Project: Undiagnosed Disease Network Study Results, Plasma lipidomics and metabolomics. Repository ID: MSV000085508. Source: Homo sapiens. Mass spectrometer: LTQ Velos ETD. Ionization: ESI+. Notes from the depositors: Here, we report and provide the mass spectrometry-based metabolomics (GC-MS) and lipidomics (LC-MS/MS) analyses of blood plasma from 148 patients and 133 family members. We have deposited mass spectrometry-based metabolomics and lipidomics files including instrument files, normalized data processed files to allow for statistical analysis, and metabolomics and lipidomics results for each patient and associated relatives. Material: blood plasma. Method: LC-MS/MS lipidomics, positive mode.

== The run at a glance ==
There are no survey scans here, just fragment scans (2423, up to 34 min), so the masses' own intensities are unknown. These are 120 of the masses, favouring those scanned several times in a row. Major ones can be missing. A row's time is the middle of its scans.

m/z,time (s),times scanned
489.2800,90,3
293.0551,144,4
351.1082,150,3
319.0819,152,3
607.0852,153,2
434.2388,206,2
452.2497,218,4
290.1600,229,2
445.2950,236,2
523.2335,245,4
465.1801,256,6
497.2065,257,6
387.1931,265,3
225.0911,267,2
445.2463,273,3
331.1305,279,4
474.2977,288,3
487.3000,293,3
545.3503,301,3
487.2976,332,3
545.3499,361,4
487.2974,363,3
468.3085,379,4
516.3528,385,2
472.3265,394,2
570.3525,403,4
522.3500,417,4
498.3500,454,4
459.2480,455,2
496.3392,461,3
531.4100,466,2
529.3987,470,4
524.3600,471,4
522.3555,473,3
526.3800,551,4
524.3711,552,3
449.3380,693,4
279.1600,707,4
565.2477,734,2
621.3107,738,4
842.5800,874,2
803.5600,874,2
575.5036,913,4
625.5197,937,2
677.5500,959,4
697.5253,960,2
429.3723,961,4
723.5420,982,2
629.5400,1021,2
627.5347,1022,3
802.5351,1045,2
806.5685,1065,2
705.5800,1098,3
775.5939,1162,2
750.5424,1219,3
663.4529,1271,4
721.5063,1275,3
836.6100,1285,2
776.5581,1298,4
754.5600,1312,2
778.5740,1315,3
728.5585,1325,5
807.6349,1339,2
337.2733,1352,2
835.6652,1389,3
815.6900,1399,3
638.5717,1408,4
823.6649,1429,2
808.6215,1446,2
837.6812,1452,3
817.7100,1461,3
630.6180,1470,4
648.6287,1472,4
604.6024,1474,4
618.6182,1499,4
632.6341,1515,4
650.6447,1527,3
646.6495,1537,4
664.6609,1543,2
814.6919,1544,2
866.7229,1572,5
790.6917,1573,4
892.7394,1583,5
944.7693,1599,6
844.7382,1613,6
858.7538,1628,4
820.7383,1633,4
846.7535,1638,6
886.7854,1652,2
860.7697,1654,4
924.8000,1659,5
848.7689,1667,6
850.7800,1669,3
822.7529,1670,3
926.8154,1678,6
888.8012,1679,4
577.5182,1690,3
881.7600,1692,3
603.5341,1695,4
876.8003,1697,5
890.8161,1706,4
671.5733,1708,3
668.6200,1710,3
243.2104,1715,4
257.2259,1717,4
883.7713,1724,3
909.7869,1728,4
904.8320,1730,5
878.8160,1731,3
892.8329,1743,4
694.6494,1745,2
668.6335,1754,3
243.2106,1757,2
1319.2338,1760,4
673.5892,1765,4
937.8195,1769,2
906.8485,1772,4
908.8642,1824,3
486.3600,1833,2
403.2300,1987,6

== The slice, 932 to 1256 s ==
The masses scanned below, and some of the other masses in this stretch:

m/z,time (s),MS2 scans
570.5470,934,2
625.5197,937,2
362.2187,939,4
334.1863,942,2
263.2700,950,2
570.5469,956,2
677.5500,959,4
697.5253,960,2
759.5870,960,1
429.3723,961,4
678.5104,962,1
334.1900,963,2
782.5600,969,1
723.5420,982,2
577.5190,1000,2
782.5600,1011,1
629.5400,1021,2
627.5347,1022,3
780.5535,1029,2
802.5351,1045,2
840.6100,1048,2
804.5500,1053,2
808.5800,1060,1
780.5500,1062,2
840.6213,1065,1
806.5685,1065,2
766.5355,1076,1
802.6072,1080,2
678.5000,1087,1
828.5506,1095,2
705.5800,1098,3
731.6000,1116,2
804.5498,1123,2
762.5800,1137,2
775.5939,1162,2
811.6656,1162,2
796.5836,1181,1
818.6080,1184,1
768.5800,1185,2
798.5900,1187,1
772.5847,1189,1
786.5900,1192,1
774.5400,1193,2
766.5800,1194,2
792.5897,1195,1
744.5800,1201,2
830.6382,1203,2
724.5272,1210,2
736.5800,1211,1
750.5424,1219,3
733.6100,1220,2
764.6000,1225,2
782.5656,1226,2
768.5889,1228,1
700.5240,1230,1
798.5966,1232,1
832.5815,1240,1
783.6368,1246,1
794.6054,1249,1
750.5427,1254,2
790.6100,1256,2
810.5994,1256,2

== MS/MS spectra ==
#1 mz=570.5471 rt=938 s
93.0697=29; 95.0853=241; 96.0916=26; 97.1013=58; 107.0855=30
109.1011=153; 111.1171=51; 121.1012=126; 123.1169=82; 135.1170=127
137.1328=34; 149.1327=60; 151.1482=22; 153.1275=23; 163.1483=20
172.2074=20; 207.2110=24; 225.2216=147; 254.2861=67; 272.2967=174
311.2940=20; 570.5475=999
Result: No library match. Formula: undetermined. By mass alone: 163.1483 C12H19+, 153.1275 C10H17O+, 151.1482 C11H19+, 149.1327 C11H17+, 137.1328 C10H17+, 135.1170 C10H15+, 123.1169 C9H15+, 121.1012 C9H13+, 111.1171 C8H15+, 109.1011 C8H13+, 107.0855 C8H11+, 97.1013 C7H13+, 95.0853 C7H11+, 93.0697 C7H9+.

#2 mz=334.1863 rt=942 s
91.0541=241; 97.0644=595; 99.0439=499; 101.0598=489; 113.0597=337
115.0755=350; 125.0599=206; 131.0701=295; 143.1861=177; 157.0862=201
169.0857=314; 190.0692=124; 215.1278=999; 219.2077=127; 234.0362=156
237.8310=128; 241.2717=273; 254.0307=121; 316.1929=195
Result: Tentative composition C15H28NO7+. The call may need more than this one scan.
Peak assignments: 91.0541: C7H7+; 97.0644: C6H9O+; 99.0439: C5H7O2+; 101.0598: C5H9O2+; 113.0597: C6H9O2+; 115.0755: C6H11O2+; 125.0599: C7H9O2+; 131.0701: C6H11O3+; 157.0862: C8H13O3+ (C7H15NO4 lost); 169.0857: C9H13O3+ (C6H15NO4 lost); 215.1278: C11H19O4+ (C4H9NO3 lost)

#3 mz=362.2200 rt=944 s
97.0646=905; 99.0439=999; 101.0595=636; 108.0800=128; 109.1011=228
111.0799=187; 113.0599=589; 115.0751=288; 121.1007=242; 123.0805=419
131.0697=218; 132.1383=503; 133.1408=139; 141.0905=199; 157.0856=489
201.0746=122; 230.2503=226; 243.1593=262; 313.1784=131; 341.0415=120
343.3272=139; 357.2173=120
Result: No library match. Formula: undetermined. By mass alone: 132.1383 C7H18NO+, 123.0805 C8H11O+, 121.1007 C9H13+, 113.0599 C6H9O2+, 109.1011 C8H13+, 101.0595 C5H9O2+, 99.0439 C5H7O2+, 97.0646 C6H9O+.

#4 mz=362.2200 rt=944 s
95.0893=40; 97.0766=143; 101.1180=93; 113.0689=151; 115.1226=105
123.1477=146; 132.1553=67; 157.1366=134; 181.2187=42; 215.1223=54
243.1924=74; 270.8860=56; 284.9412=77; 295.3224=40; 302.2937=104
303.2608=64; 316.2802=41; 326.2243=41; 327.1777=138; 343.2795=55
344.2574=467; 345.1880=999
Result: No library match. Formula: undetermined. By mass alone: 115.1226 C6H15N2+, 97.0766 C5H9N2+.

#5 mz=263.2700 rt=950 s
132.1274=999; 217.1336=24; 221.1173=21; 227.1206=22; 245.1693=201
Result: Tentative composition C14H35N2O2+. A better scan would help confirm this. Some main peaks are unassigned, so the spectrum may be mixed.

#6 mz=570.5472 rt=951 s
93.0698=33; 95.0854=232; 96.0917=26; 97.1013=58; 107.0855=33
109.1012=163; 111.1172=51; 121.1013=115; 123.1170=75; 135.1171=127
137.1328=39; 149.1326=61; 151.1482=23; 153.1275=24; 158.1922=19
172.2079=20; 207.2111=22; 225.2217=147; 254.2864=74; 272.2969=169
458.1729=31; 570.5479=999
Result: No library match. Formula: undetermined. By mass alone: 153.1275 C10H17O+, 151.1482 C11H19+, 149.1326 C11H17+, 137.1328 C10H17+, 135.1171 C10H15+, 123.1170 C9H15+, 121.1013 C9H13+, 111.1172 C8H15+, 109.1012 C8H13+, 107.0855 C8H11+, 97.1013 C7H13+, 95.0854 C7H11+, 93.0698 C7H9+.

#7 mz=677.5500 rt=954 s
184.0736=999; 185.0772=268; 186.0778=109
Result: Likely inorganic or metal-containing ion. A better scan would help confirm this.

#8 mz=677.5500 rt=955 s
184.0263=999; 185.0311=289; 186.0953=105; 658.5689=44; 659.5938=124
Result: Likely inorganic or metal-containing ion. A better scan would help confirm this.

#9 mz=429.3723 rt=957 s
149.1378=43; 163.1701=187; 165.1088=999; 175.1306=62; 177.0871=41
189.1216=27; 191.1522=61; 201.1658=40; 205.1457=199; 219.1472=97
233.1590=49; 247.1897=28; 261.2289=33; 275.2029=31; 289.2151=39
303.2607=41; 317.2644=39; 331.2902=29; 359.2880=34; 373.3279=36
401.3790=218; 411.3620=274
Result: Tentative composition C29H49O2+. Some main peaks are unassigned, so the spectrum may be mixed.

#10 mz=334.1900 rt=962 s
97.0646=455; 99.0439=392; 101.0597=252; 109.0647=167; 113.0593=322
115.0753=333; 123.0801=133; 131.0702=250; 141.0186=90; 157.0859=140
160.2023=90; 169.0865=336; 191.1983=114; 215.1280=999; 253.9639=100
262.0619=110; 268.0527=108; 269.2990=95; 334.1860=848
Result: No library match. Formula: undetermined. By mass alone: 169.0865 C9H13O3+, 157.0859 C8H13O3+, 131.0702 C6H11O3+, 115.0753 C6H11O2+, 109.0647 C7H9O+, 101.0597 C5H9O2+, 99.0439 C5H7O2+, 97.0646 C6H9O+.

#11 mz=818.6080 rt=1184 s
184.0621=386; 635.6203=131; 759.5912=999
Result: C48H85NO7P+; most likely C48H84NO7P as [M+H]+. No structure assigned. A better scan would help confirm this.
Peak assignments: 759.5912: C46H82NO5P+•

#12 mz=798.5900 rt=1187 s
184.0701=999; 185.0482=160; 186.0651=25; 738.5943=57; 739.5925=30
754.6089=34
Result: Tentative composition C45H83NO8P+. What was isolated is the M+2 isotope of that ion.

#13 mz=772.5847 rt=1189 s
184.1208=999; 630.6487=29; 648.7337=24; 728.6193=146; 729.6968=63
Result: The ion is C43H83NO8P+. A better scan would help confirm this. Some main peaks are unassigned, so the spectrum may be mixed.

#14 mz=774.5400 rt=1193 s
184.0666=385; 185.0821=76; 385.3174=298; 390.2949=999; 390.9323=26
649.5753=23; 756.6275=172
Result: Tentative composition C45H77NO7P+. A better scan would help confirm this.

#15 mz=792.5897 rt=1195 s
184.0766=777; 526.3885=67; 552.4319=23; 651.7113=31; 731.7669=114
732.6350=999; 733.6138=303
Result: Tentative composition C46H83NO7P+. Some main peaks are unassigned, so the spectrum may be mixed.

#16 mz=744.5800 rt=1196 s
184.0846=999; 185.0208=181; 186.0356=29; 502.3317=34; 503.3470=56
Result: Tentative composition C42H81NO7P+. What was isolated is the M+2 isotope of that ion.

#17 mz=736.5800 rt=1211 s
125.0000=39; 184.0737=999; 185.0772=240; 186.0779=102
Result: A weak lead: PC O-32:0;O, C40H82NO8P, [M+H]+.
Peak assignments: 184.0737: C5H15NO4P+

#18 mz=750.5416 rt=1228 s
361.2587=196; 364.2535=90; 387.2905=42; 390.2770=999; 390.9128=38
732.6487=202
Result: Tentative composition C43H77NO7P+. A better scan would help confirm this.
Peak assignments: 387.2905: C25H39O3+; 390.2770: C20H41NO4P+

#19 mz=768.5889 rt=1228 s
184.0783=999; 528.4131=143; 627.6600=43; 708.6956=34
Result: Tentative composition C44H83NO7P+. Some main peaks are unassigned, so the spectrum may be mixed.

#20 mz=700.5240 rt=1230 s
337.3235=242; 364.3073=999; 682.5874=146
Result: Tentative composition C39H75NO7P+. A better scan would help confirm this.

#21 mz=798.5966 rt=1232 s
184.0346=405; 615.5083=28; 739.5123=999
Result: Tentative composition C45H85NO8P+. A better scan would help confirm this.

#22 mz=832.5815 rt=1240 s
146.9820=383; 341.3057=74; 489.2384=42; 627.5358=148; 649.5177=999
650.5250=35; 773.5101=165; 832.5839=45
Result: A weak lead: PC 38:4, C46H84NO8P, [M+Na]+.
Peak assignments: 146.9820: C2H5NaO4P+; 341.3057: C21H41O3+; 489.2384: C25H39NaO6P+; 627.5358: C41H71O4+; 773.5101: C43H75NaO8P+ (C3H9N lost); 832.5839: C46H84NNaO8P+ precursor

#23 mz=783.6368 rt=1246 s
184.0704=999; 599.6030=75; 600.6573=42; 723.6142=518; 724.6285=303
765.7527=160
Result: Tentative composition C45H88N2O6P+.

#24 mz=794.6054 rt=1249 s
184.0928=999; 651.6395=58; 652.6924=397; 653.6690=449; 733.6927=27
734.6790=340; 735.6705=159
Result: Tentative composition C46H85NO7P+. Some main peaks are unassigned, so the spectrum may be mixed.

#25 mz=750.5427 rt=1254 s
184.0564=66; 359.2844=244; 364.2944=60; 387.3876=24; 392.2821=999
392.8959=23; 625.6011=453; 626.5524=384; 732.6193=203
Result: The ion is C43H77NO7P+. A better scan would help confirm this.

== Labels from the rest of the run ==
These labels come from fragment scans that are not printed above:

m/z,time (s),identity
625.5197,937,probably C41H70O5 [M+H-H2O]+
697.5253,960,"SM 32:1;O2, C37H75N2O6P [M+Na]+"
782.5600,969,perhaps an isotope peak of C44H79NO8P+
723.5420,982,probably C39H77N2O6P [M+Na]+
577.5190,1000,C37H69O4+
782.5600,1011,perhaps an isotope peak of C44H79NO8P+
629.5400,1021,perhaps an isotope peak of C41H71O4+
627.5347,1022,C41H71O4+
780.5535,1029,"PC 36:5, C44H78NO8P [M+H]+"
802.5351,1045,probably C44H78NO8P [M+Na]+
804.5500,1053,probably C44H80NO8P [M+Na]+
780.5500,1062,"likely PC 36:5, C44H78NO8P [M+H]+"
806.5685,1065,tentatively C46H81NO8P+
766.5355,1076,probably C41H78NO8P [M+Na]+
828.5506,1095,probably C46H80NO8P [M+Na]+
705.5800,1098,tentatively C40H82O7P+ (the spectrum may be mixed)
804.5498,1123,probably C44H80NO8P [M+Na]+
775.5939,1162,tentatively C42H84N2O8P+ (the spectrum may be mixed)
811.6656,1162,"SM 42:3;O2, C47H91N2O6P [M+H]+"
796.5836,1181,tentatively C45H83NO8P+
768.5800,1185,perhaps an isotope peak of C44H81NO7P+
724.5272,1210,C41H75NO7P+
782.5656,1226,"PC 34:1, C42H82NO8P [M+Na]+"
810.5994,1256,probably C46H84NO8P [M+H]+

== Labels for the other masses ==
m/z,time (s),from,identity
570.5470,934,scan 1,no label
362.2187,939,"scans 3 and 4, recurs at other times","no label (perhaps background, or a peak's tail)"
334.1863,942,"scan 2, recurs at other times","tentatively C15H28NO7+ (perhaps background, or a peak's tail)"
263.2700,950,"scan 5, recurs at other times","tentatively C14H35N2O2+ (the spectrum may be mixed) (perhaps background, or a peak's tail)"
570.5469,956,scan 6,no label
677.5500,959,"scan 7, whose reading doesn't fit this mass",no label
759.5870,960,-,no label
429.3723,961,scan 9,tentatively C29H49O2+ (the spectrum may be mixed)
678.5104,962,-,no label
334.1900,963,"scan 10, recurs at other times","no label (perhaps background, or a peak's tail)"
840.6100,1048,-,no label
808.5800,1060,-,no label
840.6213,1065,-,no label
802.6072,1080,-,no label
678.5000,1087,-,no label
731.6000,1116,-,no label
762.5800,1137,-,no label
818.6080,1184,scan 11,probably C48H84NO7P [M+H]+
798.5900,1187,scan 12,perhaps an isotope peak of C45H83NO8P+
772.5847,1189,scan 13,probably C43H83NO8P+ (the spectrum may be mixed)
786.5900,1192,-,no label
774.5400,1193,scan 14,tentatively C45H77NO7P+
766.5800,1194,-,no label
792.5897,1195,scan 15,tentatively C46H83NO7P+ (the spectrum may be mixed)
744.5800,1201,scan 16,perhaps an isotope peak of C42H81NO7P+
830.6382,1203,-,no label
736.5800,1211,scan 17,"tentatively PC O-32:0;O, C40H82NO8P [M+H]+"
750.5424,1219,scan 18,tentatively C43H77NO7P+
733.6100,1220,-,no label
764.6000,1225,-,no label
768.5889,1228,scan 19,tentatively C44H83NO7P+ (the spectrum may be mixed)
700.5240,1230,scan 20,tentatively C39H75NO7P+
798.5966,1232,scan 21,tentatively C45H85NO8P+
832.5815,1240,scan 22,"tentatively PC 38:4, C46H84NO8P [M+Na]+"
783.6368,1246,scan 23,tentatively C45H88N2O6P+
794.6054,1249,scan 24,tentatively C46H85NO7P+ (the spectrum may be mixed)
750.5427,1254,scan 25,probably C43H77NO7P+
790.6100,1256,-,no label